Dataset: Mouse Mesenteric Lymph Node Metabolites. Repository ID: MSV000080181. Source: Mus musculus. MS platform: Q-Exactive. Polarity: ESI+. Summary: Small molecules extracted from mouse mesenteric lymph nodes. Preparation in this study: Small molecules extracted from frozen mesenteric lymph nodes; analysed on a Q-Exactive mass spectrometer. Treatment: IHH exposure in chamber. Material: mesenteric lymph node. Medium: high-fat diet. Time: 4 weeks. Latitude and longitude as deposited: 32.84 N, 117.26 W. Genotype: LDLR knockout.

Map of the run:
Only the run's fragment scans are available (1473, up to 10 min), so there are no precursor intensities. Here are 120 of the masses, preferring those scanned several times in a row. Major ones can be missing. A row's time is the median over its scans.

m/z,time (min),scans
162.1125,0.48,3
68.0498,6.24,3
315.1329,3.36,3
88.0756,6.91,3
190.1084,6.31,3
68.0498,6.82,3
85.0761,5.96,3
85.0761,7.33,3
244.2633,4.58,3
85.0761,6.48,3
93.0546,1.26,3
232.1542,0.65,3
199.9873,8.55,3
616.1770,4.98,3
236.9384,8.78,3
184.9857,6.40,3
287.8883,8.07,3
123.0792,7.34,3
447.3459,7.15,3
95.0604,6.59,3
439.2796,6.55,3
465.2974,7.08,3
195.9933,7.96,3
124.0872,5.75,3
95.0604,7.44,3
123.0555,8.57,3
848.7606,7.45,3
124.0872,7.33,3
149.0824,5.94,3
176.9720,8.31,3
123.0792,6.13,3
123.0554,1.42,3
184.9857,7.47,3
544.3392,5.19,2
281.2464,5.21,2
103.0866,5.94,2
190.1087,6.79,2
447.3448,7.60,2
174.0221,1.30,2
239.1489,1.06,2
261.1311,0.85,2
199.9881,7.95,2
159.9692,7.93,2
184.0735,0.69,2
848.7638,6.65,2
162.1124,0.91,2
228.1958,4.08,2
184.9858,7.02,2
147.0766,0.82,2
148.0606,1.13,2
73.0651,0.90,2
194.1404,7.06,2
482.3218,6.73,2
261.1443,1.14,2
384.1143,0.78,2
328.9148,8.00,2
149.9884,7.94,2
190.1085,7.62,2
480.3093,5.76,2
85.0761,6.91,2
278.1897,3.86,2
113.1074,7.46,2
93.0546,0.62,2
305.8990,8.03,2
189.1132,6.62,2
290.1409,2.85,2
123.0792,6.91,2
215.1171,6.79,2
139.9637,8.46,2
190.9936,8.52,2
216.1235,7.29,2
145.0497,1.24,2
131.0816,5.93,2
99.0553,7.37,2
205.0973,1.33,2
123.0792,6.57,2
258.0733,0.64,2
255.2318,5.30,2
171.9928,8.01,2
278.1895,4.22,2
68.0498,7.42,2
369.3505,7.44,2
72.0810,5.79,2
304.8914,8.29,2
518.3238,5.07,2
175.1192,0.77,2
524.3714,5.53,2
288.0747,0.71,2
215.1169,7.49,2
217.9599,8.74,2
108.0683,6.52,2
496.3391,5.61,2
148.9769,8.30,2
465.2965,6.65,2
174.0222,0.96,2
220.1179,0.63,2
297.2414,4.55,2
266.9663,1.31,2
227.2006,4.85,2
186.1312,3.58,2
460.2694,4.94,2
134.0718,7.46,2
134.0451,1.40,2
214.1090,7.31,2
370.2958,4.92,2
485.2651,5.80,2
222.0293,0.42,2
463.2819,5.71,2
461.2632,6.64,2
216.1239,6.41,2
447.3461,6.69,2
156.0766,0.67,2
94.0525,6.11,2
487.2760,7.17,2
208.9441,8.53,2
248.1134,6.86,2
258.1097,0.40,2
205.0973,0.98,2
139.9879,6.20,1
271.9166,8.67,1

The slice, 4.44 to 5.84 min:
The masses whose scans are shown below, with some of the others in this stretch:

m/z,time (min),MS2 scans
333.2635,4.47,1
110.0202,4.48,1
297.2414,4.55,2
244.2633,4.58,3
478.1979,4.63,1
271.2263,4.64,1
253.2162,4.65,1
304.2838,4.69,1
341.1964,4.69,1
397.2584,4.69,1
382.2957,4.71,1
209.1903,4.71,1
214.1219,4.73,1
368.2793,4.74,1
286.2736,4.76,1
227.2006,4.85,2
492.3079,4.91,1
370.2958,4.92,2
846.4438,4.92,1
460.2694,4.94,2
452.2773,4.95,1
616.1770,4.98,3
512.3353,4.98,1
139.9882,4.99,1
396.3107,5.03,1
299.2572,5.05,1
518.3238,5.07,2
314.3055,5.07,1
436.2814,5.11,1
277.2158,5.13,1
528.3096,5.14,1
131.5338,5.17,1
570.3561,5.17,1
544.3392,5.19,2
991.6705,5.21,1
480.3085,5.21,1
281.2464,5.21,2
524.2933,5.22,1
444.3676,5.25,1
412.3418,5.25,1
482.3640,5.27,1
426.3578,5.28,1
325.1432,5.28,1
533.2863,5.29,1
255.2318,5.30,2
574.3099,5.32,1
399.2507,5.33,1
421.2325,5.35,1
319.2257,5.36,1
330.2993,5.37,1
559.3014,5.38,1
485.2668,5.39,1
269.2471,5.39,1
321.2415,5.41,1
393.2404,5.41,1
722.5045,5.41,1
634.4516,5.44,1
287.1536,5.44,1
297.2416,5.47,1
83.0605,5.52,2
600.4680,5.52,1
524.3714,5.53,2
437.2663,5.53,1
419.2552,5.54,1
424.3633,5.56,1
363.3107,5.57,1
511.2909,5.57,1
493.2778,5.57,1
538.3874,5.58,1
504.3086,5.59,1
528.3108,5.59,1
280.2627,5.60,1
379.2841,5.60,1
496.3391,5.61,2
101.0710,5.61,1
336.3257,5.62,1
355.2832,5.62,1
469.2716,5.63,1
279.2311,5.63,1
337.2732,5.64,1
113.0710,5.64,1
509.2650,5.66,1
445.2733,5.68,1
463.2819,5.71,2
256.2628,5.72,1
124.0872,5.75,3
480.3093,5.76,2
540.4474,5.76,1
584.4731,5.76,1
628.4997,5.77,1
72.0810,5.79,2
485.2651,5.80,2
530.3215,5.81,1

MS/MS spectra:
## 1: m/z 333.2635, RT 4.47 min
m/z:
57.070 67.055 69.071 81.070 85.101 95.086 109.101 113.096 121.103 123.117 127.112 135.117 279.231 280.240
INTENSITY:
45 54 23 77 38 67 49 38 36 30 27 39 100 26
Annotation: Likely formula C18H36O5 ([M+H]+, ion C18H37O5+). Likely class: Fatty Acyls.
Peak formulas, by exact mass:
- 57.070 C4H9+
- 67.055 C5H7+
- 69.071 C5H9+
- 81.070 C6H9+
- 85.101 C6H13+
- 95.086 C7H11+
- 109.101 C8H13+
- 113.096 C7H13O+
- 123.117 C9H15+
- 127.112 C8H15O+
- 135.117 C10H15+
- 279.231 C18H31O2+
Candidates for C18H36O5 [M+H]+, with the chance of each:
- CCCCCC(O)C(O)CC(O)CCCCCCCCC(=O)O (in silico) (0.05)
- 9,10,13-trihydroxystearic acid, CCCCCC(O)CCC(O)C(O)CCCCCCCC(=O)O (0.04)
- 9,12,13-trihydroxyoctadecanoic acid, CCCCCC(O)C(O)CCC(O)CCCCCCCC(=O)O (in silico) (0.03)
- not listed (0.88)

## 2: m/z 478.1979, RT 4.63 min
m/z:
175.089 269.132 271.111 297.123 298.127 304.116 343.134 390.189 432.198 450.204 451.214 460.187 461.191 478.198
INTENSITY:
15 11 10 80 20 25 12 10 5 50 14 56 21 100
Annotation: The ion is C26H28N3O6+.
Peak formulas, by exact mass:
- 269.132 C21H17+
- 271.111 C20H15O+
- 297.123 C17H17N2O3+
- 304.116 C16H18NO5+
- 343.134 C23H19O3+
- 450.204 C25H28N3O5+
- 460.187 C26H26N3O5+
- 478.198 C26H28N3O6+ (precursor)

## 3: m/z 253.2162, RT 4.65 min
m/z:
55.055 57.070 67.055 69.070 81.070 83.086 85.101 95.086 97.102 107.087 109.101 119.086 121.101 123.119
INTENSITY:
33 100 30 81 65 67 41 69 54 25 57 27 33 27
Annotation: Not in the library, but it fragments like FA 18:1 offset by -30.0470 = -C2H6. (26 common, 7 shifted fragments) Formula C16H28O2, [M+H]+. Treat the relationship as a lead only.
Peak formulas, by exact mass:
- 55.055 C4H7+
- 57.070 C4H9+
- 67.055 C5H7+
- 69.070 C5H9+
- 81.070 C6H9+
- 83.086 C6H11+
- 85.101 C6H13+
- 95.086 C7H11+
- 97.102 C7H13+
- 107.087 C8H11+
- 109.101 C8H13+
- 119.086 C9H11+
- 121.101 C9H13+

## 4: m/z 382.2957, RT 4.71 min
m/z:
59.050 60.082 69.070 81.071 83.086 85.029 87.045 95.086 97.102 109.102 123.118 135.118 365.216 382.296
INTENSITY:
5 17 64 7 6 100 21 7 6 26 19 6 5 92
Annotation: The ion is C22H40NO4+.
Peak formulas, by exact mass:
- 59.050 C3H7O+
- 60.082 C3H10N+
- 69.070 C5H9+
- 81.071 C6H9+
- 83.086 C6H11+
- 85.029 C4H5O2+
- 87.045 C4H7O2+
- 95.086 C7H11+
- 97.102 C7H13+
- 109.102 C8H13+
- 382.296 C22H40NO4+ (precursor)

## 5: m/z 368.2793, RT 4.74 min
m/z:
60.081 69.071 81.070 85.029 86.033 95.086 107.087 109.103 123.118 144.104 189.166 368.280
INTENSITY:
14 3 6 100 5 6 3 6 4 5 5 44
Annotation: acylcarnitine; CAR 14:2; C21H37NO4; [M+H]+. Double-bond position and branching are not determined.
Peak formulas, by exact mass:
- 60.081 C3H10N+
- 81.070 C6H9+
- 85.029 C4H5O2+
- 95.086 C7H11+
- 368.280 C21H38NO4+ (precursor)

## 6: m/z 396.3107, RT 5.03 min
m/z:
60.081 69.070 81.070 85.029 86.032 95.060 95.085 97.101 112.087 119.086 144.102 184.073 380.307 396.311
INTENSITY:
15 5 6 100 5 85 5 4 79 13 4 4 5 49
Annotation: Lipid: CAR 16:2 (C23H41NO4, [M+H]+).
Peak formulas, by exact mass:
- 60.081 C3H10N+
- 69.070 C5H9+
- 81.070 C6H9+
- 85.029 C4H5O2+
- 95.085 C7H11+
- 119.086 C9H11+
- 396.311 C23H42NO4+ (precursor)

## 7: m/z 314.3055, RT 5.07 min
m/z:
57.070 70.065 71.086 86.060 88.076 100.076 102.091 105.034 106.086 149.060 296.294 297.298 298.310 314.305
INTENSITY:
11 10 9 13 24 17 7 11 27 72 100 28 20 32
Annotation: The ion is C19H40NO2+.
Peak formulas, by exact mass:
- 57.070 C4H9+
- 70.065 C4H8N+
- 71.086 C5H11+
- 86.060 C4H8NO+
- 88.076 C4H10NO+
- 100.076 C5H10NO+
- 102.091 C5H12NO+
- 106.086 C4H12NO2+
- 296.294 C19H38NO+
- 314.305 C19H40NO2+ (precursor)

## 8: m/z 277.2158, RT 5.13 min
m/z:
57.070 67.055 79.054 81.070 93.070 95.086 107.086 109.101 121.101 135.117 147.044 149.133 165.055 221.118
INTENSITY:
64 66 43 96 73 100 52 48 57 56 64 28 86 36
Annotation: The ion is C18H29O2+. Likely class: Fatty Acyls.
Peak formulas, by exact mass:
- 57.070 C4H9+
- 67.055 C5H7+
- 79.054 C6H7+
- 81.070 C6H9+
- 93.070 C7H9+
- 95.086 C7H11+
- 107.086 C8H11+
- 109.101 C8H13+
- 121.101 C9H13+
- 135.117 C10H15+
- 149.133 C11H17+

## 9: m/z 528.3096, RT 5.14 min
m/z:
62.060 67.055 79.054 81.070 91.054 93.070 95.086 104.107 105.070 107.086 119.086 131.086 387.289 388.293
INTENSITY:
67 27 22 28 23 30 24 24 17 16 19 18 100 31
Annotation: The ion is C27H47NO7P+. Likely class: Glycerophospholipids.
Peak formulas, by exact mass:
- 62.060 C2H8NO+
- 67.055 C5H7+
- 79.054 C6H7+
- 81.070 C6H9+
- 91.054 C7H7+
- 93.070 C7H9+
- 95.086 C7H11+
- 104.107 C5H14NO+
- 105.070 C8H9+
- 107.086 C8H11+
- 119.086 C9H11+
- 131.086 C10H11+
- 387.289 C25H39O3+

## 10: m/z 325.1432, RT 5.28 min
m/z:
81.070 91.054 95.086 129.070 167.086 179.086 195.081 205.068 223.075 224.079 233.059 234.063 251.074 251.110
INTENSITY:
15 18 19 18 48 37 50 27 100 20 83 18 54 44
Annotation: Likely formula C20H20O4 ([M+H]+, ion C20H21O4+).
Peak formulas, by exact mass:
- 81.070 C6H9+
- 91.054 C7H7+
- 95.086 C7H11+
- 129.070 C10H9+
- 167.086 C13H11+
- 179.086 C14H11+
- 195.081 C14H11O+
- 223.075 C15H11O2+
Candidates for C20H20O4 [M+H]+, with the chance of each:
- diethyl (E)-2,3-diphenylbut-2-enedioate, CCOC(=O)C(=C(C(=O)OCC)c1ccccc1)c1ccccc1 (0.34)
- not listed (0.66)

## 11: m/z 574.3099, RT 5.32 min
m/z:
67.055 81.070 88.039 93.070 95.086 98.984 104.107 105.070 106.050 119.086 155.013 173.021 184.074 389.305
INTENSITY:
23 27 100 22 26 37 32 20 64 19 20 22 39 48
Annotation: Tentatively the lipid LPS 22:4 (C28H48NO9P, [M+H]+).
Peak formulas, by exact mass:
- 67.055 C5H7+
- 81.070 C6H9+
- 88.039 C3H6NO2+
- 93.070 C7H9+
- 95.086 C7H11+
- 98.984 H4O4P+
- 104.107 C5H14NO+
- 105.070 C8H9+
- 106.050 C3H8NO3+
- 119.086 C9H11+
- 173.021 C3H10O6P+
- 184.074 C5H15NO4P+
- 389.305 C25H41O3+

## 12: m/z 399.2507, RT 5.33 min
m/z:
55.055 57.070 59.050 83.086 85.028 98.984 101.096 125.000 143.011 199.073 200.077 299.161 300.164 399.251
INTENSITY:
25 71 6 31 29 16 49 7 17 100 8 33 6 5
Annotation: C18H39O7P, seen as [M+H]+; assigned to Tri(butoxyethyl)phosphate, CCCCOCCOP(=O)(OCCOCCCC)OCCOCCCC. Likely class: Organic phosphoric acids and derivatives.
Peak formulas, by exact mass:
- 55.055 C4H7+
- 57.070 C4H9+
- 59.050 C3H7O+
- 83.086 C6H11+
- 85.028 C4H5O2+
- 98.984 H4O4P+
- 101.096 C6H13O+
- 125.000 C2H6O4P+
- 143.011 C2H8O5P+
- 199.073 C6H16O5P+
- 299.161 C12H28O6P+
- 399.251 C18H40O7P+ (precursor)
Candidates for C18H39O7P [M+H]+, with the chance of each:
- Tri(butoxyethyl)phosphate, CCCCOCCOP(=O)(OCCOCCCC)OCCOCCCC (0.96)
- not listed (0.04)

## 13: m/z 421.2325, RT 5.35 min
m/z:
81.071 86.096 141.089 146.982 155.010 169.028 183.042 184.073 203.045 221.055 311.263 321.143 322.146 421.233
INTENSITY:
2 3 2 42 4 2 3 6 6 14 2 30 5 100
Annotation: Elutes with scan 12, and the two masses fit one molecule, C18H39O7P, as [M+H]+ there and [M+Na]+ here. That would make the ion C18H39NaO7P+.
Peak formulas, by exact mass:
- 81.071 C6H9+
- 141.089 C6H14NaO2+
- 146.982 C2H5NaO4P+
- 203.045 C6H13NaO4P+
- 221.055 C6H15NaO5P+
- 321.143 C12H27NaO6P+
- 421.233 C18H39NaO7P+ (precursor)
Candidates for C18H39O7P [M+Na]+, with the chance of each:
- Tri(butoxyethyl)phosphate, CCCCOCCOP(=O)(OCCOCCCC)OCCOCCCC (0.17)
- not listed (0.83)

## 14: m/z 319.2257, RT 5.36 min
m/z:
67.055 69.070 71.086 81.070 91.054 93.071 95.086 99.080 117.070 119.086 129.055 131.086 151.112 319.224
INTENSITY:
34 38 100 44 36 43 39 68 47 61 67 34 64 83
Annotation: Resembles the [M+H-H2O]+ spectrum of FA 20:4;O (m/z 303.2319); the precursor differs by +O. 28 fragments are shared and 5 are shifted. Ion formula C20H31O3+. The scaffold is a hypothesis.
Peak formulas, by exact mass:
- 67.055 C5H7+
- 69.070 C5H9+
- 71.086 C5H11+
- 81.070 C6H9+
- 91.054 C7H7+
- 93.071 C7H9+
- 95.086 C7H11+
- 99.080 C6H11O+
- 117.070 C9H9+
- 119.086 C9H11+
- 131.086 C10H11+
- 151.112 C10H15O+
- 319.224 C20H31O3+ (precursor)

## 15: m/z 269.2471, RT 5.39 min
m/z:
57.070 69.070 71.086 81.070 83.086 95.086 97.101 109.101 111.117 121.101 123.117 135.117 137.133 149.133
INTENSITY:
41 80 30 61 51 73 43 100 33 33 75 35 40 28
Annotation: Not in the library, but it fragments like FA 18:1 offset by -14.0157 = -CH2. 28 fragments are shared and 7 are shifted. Formula C17H32O2, [M+H]+. Most simply one CH2 fewer (demethylated form or lower homolog), position undetermined. The link is tentative.
Peak formulas, by exact mass:
- 57.070 C4H9+
- 69.070 C5H9+
- 71.086 C5H11+
- 81.070 C6H9+
- 83.086 C6H11+
- 95.086 C7H11+
- 97.101 C7H13+
- 109.101 C8H13+
- 111.117 C8H15+
- 121.101 C9H13+
- 123.117 C9H15+
- 135.117 C10H15+
- 137.133 C10H17+

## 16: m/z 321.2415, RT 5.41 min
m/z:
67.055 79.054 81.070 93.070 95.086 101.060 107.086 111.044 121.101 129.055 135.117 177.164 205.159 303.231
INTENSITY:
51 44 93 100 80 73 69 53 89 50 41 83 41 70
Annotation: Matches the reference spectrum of FA 20:4;O: C20H32O3, ion [M+H]+.
Peak formulas, by exact mass:
- 67.055 C5H7+
- 79.054 C6H7+
- 81.070 C6H9+
- 93.070 C7H9+
- 95.086 C7H11+
- 101.060 C5H9O2+
- 107.086 C8H11+
- 111.044 C6H7O2+
- 121.101 C9H13+
- 129.055 C6H9O3+
- 135.117 C10H15+
- 177.164 C13H21+
- 205.159 C14H21O+
- 303.231 C20H31O2+

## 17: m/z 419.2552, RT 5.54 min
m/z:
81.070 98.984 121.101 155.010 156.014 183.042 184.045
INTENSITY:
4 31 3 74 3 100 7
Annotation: The ion is C21H40O6P+. Another ion of the same compound would help confirm this.
Peak formulas, by exact mass:
- 81.070 C6H9+
- 98.984 H4O4P+
- 155.010 C3H8O5P+
- 183.042 C5H12O5P+

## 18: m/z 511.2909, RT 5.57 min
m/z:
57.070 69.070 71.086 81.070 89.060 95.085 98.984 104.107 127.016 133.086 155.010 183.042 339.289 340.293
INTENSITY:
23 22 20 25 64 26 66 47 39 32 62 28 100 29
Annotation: Tentative composition C27H43O9+. This spectrum alone may not be enough to confirm it.
Peak formulas, by exact mass:
- 57.070 C4H9+
- 69.070 C5H9+
- 71.086 C5H11+
- 81.070 C6H9+
- 89.060 C4H9O2+
- 95.085 C7H11+
- 133.086 C6H13O3+
- 339.289 C21H39O3+

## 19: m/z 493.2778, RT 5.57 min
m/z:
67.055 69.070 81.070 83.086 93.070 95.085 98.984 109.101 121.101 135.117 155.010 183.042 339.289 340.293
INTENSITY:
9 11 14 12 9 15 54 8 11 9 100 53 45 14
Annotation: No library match. Candidate ion formulas, none certain: C25H42NaO8+, score 0.16. Small ions: 135.117 C10H15+, 121.101 C9H13+, 109.101 C8H13+, 95.085 C7H11+, 93.070 C7H9+, 83.086 C6H11+, 81.070 C6H9+, 69.070 C5H9+, 67.055 C5H7+.

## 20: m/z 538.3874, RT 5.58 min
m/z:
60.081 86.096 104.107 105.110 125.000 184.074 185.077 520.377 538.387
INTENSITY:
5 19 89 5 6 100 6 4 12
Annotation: Level 3: LPC 19:0 | C27H56NO7P | [M+H]+.
Peak formulas, by exact mass:
- 60.081 C3H10N+
- 86.096 C5H12N+
- 104.107 C5H14NO+
- 125.000 C2H6O4P+
- 184.074 C5H15NO4P+
- 520.377 C27H55NO6P+
- 538.387 C27H57NO7P+ (precursor)

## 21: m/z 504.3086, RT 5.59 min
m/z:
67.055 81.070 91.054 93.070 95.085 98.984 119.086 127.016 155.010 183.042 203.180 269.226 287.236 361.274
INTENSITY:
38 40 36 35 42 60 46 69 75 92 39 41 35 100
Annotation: Likely formula C25H43O7P ([M+NH4]+, ion C25H47NO7P+).
Peak formulas, by exact mass:
- 67.055 C5H7+
- 81.070 C6H9+
- 91.054 C7H7+
- 93.070 C7H9+
- 95.085 C7H11+
- 98.984 H4O4P+
- 119.086 C9H11+
- 127.016 C2H8O4P+
- 155.010 C3H8O5P+
- 183.042 C5H12O5P+
- 203.180 C15H23+
- 269.226 C20H29+
- 287.236 C20H31O+
- 361.274 C23H37O3+
Candidates for C25H43O7P [M+NH4]+, with the chance of each:
- CCCCCC=CCC=CCC=CCC=CCCCC(=O)OCC(O)COP(=O)(O)OCC (in silico) (0.17)
- CCCCCC=CCC=CCC=CCC=CCCCC(=O)OC(CO)COP(=O)(O)OCC (in silico) (0.04)
- not listed (0.79)

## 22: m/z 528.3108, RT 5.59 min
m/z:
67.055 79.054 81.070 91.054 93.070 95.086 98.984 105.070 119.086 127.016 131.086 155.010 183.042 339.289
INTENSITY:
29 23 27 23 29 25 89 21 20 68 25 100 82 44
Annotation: Tentative composition C27H47NO7P+. Another ion of the same compound would help confirm this.
Peak formulas, by exact mass:
- 67.055 C5H7+
- 79.054 C6H7+
- 81.070 C6H9+
- 91.054 C7H7+
- 93.070 C7H9+
- 95.086 C7H11+
- 98.984 H4O4P+
- 105.070 C8H9+
- 119.086 C9H11+
- 127.016 C2H8O4P+
- 131.086 C10H11+
- 155.010 C3H8O5P+
- 183.042 C5H12O5P+
- 339.289 C21H39O3+

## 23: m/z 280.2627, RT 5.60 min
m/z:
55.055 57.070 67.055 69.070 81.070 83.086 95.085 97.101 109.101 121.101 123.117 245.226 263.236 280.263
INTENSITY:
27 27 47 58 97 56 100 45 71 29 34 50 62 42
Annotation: Probably FA 18:2 amide, C18H33NO, as [M+H]+.
Peak formulas, by exact mass:
- 55.055 C4H7+
- 57.070 C4H9+
- 67.055 C5H7+
- 69.070 C5H9+
- 81.070 C6H9+
- 83.086 C6H11+
- 95.085 C7H11+
- 97.101 C7H13+
- 109.101 C8H13+
- 121.101 C9H13+
- 123.117 C9H15+
- 245.226 C18H29+
- 263.236 C18H31O+
- 280.263 C18H34NO+ (precursor)

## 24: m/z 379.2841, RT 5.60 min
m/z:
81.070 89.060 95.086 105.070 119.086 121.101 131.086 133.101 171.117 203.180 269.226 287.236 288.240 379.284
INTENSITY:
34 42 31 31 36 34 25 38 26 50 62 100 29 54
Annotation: Likely formula C23H38O4 ([M+H]+, ion C23H39O4+).
Peak formulas, by exact mass:
- 81.070 C6H9+
- 95.086 C7H11+
- 105.070 C8H9+
- 119.086 C9H11+
- 121.101 C9H13+
- 131.086 C10H11+
- 133.101 C10H13+
- 171.117 C13H15+
- 203.180 C15H23+
- 269.226 C20H29+
- 287.236 C20H31O+
- 379.284 C23H39O4+ (precursor)

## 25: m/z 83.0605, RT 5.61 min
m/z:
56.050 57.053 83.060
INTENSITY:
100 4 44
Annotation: Likely formula C4H6N2 ([M+H]+, ion C4H7N2+).
Peak formulas, by exact mass:
- 56.050 C3H6N+
- 83.060 C4H7N2+ (precursor)
Candidates for C4H6N2 [M+H]+, with the chance of each:
- Fomepizole, Cc1cn[nH]c1 (0.39)
- 4-methylimidazole, Cc1cnc[nH]1 (0.09)
- not listed (0.52)

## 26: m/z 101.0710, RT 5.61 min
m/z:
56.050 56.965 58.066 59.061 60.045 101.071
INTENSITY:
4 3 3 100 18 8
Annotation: Likely formula C4H8N2O ([M+H]+, ion C4H9N2O+).
Peak formulas, by exact mass:
- 56.050 C3H6N+
- 59.061 C2H7N2+
- 60.045 C2H6NO+
- 101.071 C4H9N2O+ (precursor)
Candidates for C4H8N2O [M+H]+, with the chance of each:
- N-(1-aminoethenyl)acetamide, C=C(N)NC(C)=O (0.19)
- N-(methyliminomethyl)acetamide, CN=CNC(C)=O (0.07)
- not listed (0.74)

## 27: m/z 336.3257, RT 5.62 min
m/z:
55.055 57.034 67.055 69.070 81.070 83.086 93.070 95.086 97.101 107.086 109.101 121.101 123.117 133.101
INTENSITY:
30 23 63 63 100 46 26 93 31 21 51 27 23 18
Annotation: The ion is C22H42NO+.
Peak formulas, by exact mass:
- 55.055 C4H7+
- 57.034 C3H5O+
- 67.055 C5H7+
- 69.070 C5H9+
- 81.070 C6H9+
- 83.086 C6H11+
- 93.070 C7H9+
- 95.086 C7H11+
- 97.101 C7H13+
- 107.086 C8H11+
- 109.101 C8H13+
- 121.101 C9H13+
- 123.117 C9H15+
- 133.101 C10H13+

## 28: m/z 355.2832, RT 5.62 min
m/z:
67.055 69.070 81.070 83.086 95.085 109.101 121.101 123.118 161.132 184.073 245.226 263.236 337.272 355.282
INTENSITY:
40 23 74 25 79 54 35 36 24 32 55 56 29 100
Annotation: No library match. No confident formula. Mass differences fit H2O to 337.272. Small ions: 121.101 C9H13+, 109.101 C8H13+, 95.085 C7H11+, 83.086 C6H11+, 81.070 C6H9+, 69.070 C5H9+, 67.055 C5H7+.

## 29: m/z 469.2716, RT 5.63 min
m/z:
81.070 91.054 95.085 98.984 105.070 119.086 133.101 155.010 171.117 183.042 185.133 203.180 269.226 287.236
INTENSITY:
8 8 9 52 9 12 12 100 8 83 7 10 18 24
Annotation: Elutes with scan 21, and together they fit one molecule, C25H43O7P, as [M+NH4]+ there and [M+H-H2O]+ here. So this ion is probably C25H42O6P+.
Peak formulas, by exact mass:
- 81.070 C6H9+
- 91.054 C7H7+
- 95.085 C7H11+
- 98.984 H4O4P+
- 105.070 C8H9+
- 119.086 C9H11+
- 133.101 C10H13+
- 155.010 C3H8O5P+
- 171.117 C13H15+
- 183.042 C5H12O5P+
- 185.133 C14H17+
- 203.180 C15H23+
- 269.226 C20H29+
- 287.236 C20H31O+

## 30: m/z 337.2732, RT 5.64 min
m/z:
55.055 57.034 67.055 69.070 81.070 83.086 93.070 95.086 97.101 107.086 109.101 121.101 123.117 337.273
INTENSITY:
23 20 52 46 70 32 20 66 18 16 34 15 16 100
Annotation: Probably MG 18:2, C21H38O4, as [M+H-H2O]+.
Peak formulas, by exact mass:
- 55.055 C4H7+
- 57.034 C3H5O+
- 67.055 C5H7+
- 69.070 C5H9+
- 81.070 C6H9+
- 83.086 C6H11+
- 93.070 C7H9+
- 95.086 C7H11+
- 97.101 C7H13+
- 107.086 C8H11+
- 109.101 C8H13+
- 121.101 C9H13+
- 123.117 C9H15+
- 337.273 C21H37O3+ (precursor)

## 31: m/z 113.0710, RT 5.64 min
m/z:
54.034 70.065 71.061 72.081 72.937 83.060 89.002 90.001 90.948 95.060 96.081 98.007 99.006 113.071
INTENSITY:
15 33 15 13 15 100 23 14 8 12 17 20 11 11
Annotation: Likely formula C5H8N2O ([M+H]+, ion C5H9N2O+).
Peak formulas, by exact mass:
- 54.034 C3H4N+
- 70.065 C4H8N+
- 71.061 C3H7N2+
- 83.060 C4H7N2+
- 95.060 C5H7N2+
- 113.071 C5H9N2O+ (precursor)

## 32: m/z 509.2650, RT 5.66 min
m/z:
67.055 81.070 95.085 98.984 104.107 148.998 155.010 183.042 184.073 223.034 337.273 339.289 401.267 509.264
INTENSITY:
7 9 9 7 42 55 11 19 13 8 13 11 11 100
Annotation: Comes out with scan 21, and together they fit one molecule, C25H43O7P, as [M+NH4]+ there and [M+Na]+ here. That would make the ion C25H43NaO7P+.
Peak formulas, by exact mass:
- 67.055 C5H7+
- 81.070 C6H9+
- 95.085 C7H11+
- 148.998 C2H7NaO4P+
- 223.034 C5H13NaO6P+
- 509.264 C25H43NaO7P+ (precursor)
Candidates for C25H43O7P [M+Na]+, with the chance of each:
- CCCCCC=CCC=CCC=CCC=CCCCC(=O)OCC(O)COP(=O)(O)OCC (in silico) (0.16)
- not listed (0.84)

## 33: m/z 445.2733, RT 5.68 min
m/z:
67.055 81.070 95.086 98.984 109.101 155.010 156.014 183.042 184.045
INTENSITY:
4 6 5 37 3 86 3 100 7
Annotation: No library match. Candidate ion formulas, none certain: C23H42O6P+, score 0.30. Small ions: 81.070 C6H9+.

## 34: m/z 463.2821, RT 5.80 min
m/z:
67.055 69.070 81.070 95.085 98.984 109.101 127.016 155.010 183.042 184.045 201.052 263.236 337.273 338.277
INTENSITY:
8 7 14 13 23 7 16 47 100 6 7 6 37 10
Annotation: Tentatively CCCCCC=CCC=CCCCCCCCC(=O)OCC(O)COP(=O)(O)OCC or a related isomer (C23H43O7P, [M+H]+).
Peak formulas, by exact mass:
- 67.055 C5H7+
- 69.070 C5H9+
- 81.070 C6H9+
- 95.085 C7H11+
- 98.984 H4O4P+
- 109.101 C8H13+
- 127.016 C2H8O4P+
- 155.010 C3H8O5P+
- 183.042 C5H12O5P+
- 201.052 C5H14O6P+
- 263.236 C18H31O+
- 337.273 C21H37O3+

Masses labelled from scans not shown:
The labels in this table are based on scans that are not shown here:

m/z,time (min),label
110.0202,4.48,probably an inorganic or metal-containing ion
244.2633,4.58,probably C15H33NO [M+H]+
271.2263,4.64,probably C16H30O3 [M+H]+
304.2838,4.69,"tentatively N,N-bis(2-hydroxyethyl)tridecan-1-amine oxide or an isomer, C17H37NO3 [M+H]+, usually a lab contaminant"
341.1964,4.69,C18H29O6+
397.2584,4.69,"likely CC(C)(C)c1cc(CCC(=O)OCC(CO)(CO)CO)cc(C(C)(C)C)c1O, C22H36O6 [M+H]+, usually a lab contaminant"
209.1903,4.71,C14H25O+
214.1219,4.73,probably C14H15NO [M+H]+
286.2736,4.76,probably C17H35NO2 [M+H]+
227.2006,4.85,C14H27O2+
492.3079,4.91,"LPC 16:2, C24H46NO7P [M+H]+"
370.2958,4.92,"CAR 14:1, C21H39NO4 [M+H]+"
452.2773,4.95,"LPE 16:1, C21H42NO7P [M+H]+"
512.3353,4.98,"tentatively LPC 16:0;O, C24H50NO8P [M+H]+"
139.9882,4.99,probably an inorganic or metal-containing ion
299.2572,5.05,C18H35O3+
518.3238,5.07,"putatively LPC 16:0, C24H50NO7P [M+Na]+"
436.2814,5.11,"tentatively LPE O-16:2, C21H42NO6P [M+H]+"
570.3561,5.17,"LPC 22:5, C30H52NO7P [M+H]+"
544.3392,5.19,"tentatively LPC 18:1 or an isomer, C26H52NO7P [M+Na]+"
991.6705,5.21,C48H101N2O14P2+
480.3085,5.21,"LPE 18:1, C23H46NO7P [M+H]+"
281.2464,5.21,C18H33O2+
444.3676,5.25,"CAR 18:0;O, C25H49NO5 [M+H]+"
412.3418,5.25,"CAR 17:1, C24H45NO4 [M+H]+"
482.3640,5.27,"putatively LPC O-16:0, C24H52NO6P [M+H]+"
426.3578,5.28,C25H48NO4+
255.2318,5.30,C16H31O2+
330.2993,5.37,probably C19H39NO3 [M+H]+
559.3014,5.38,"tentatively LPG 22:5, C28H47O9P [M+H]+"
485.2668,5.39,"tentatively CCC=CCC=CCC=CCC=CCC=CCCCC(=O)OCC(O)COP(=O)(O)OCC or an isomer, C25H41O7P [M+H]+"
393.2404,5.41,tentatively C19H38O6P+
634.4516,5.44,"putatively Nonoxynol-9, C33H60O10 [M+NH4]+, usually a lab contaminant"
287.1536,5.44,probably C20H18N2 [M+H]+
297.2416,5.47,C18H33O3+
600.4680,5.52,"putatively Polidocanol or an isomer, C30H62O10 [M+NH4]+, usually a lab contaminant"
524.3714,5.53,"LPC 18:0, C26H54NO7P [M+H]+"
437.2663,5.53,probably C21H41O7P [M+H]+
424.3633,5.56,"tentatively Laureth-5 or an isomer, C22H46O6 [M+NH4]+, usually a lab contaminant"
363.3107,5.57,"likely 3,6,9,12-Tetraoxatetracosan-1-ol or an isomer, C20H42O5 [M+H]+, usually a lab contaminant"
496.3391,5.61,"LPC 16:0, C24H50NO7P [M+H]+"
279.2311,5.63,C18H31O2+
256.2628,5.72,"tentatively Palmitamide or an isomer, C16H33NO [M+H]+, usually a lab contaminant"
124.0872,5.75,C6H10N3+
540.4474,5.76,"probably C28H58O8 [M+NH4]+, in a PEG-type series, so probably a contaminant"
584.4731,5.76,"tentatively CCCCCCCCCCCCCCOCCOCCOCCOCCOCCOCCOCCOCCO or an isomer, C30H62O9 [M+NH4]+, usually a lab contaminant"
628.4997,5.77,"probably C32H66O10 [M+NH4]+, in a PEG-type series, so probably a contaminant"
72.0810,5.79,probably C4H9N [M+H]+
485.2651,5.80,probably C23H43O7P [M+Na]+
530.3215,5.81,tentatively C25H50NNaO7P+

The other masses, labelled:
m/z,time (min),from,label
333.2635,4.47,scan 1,probably C18H36O5 [M+H]+
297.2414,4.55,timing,probably [M+H-2H2O]+ of the molecule that gives 333.2635 (C18H36O5)
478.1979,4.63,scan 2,C26H28N3O6+
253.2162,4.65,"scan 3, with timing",probably [M+H-H2O]+ of the molecule that gives 271.2263 (C16H30O3)
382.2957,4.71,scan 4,C22H40NO4+
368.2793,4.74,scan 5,"CAR 14:2, C21H37NO4 [M+H]+"
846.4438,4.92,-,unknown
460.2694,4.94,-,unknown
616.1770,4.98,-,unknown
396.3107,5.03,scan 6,"CAR 16:2, C23H41NO4 [M+H]+"
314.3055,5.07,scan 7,C19H40NO2+
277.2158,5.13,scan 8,C18H29O2+
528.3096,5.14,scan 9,C27H47NO7P+
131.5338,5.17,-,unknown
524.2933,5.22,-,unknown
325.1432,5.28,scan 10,probably C20H20O4 [M+H]+
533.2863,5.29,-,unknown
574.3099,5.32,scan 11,"tentatively LPS 22:4, C28H48NO9P [M+H]+"
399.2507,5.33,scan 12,"Tri(butoxyethyl)phosphate, C18H39O7P [M+H]+, usually a lab contaminant"
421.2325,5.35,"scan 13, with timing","probably [M+Na]+ of the molecule that gives 399.2507 (Tri(butoxyethyl)phosphate), usually a lab contaminant"
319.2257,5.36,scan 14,C20H31O3+
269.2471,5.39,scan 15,probably C17H32O2 [M+H]+
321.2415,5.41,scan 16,"putatively FA 20:4;O, C20H32O3 [M+H]+"
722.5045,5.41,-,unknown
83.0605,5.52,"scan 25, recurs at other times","probably C4H6N2 [M+H]+ (perhaps background, or a peak's tail)"
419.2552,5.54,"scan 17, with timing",probably [M+H-H2O]+ of the molecule that gives 437.2663 (C21H41O7P)
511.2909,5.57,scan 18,tentatively C27H43O9+
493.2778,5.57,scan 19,unknown
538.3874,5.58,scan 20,"LPC 19:0, C27H56NO7P [M+H]+"
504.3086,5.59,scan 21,probably C25H43O7P [M+NH4]+
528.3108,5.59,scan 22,tentatively C27H47NO7P+
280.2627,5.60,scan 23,"likely FA 18:2 amide, C18H33NO [M+H]+"
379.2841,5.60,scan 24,probably C23H38O4 [M+H]+
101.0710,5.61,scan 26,probably C4H8N2O [M+H]+
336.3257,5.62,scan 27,C22H42NO+
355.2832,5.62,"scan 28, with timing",probably [M+H]+ of the molecule that gives 337.2732 (likely MG 18:2)
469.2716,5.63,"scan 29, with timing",probably [M+H-H2O]+ of the molecule that gives 504.3086 (C25H43O7P)
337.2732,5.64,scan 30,"likely MG 18:2, C21H38O4 [M+H-H2O]+"
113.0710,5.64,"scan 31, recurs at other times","probably C5H8N2O [M+H]+ (perhaps background, or a peak's tail)"
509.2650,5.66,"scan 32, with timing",probably [M+Na]+ of the molecule that gives 504.3086 (C25H43O7P)
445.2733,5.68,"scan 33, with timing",probably [M+H-H2O]+ of the molecule that gives 463.2819 (tentatively CCCCCC=CCC=CCCCCCCCC(=O)OCC(O)COP(=O)(O)OCC or an isomer)
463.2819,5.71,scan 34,"tentatively CCCCCC=CCC=CCCCCCCCC(=O)OCC(O)COP(=O)(O)OCC or an isomer, C23H43O7P [M+H]+"
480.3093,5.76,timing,probably [M+NH4]+ of the molecule that gives 463.2819 (tentatively CCCCCC=CCC=CCCCCCCCC(=O)OCC(O)COP(=O)(O)OCC or an isomer)

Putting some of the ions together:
- At 4.47 min, 2 masses probably come from one molecule, C18H36O5: 333.2635 [M+H]+ and 297.2414 [M+H-2H2O]+.
- At 4.64 min, 2 masses probably come from one molecule, C16H30O3: 271.2263 [M+H]+ and 253.2162 [M+H-H2O]+.
- At 5.33 min, 2 masses probably come from one molecule, Tri(butoxyethyl)phosphate (C18H39O7P), usually a lab contaminant: 399.2507 [M+H]+ and 421.2325 [M+Na]+.
- At 5.53 min, 2 masses probably come from one molecule, C21H41O7P: 437.2663 [M+H]+ and 419.2552 [M+H-H2O]+.
- At 5.59 min, 3 masses probably come from one molecule, C25H43O7P: 504.3086 [M+NH4]+, 509.2650 [M+Na]+ and 469.2716 [M+H-H2O]+.
- At 5.64 min, 2 masses probably come from one molecule, likely MG 18:2 (C21H38O4): 337.2732 [M+H-H2O]+ and 355.2832 [M+H]+.
- At 5.71 min, 3 masses probably come from one molecule, tentatively CCCCCC=CCC=CCCCCCCCC(=O)OCC(O)COP(=O)(O)OCC or an isomer (C23H43O7P): 463.2819 [M+H]+, 480.3093 [M+NH4]+ and 445.2733 [M+H-H2O]+.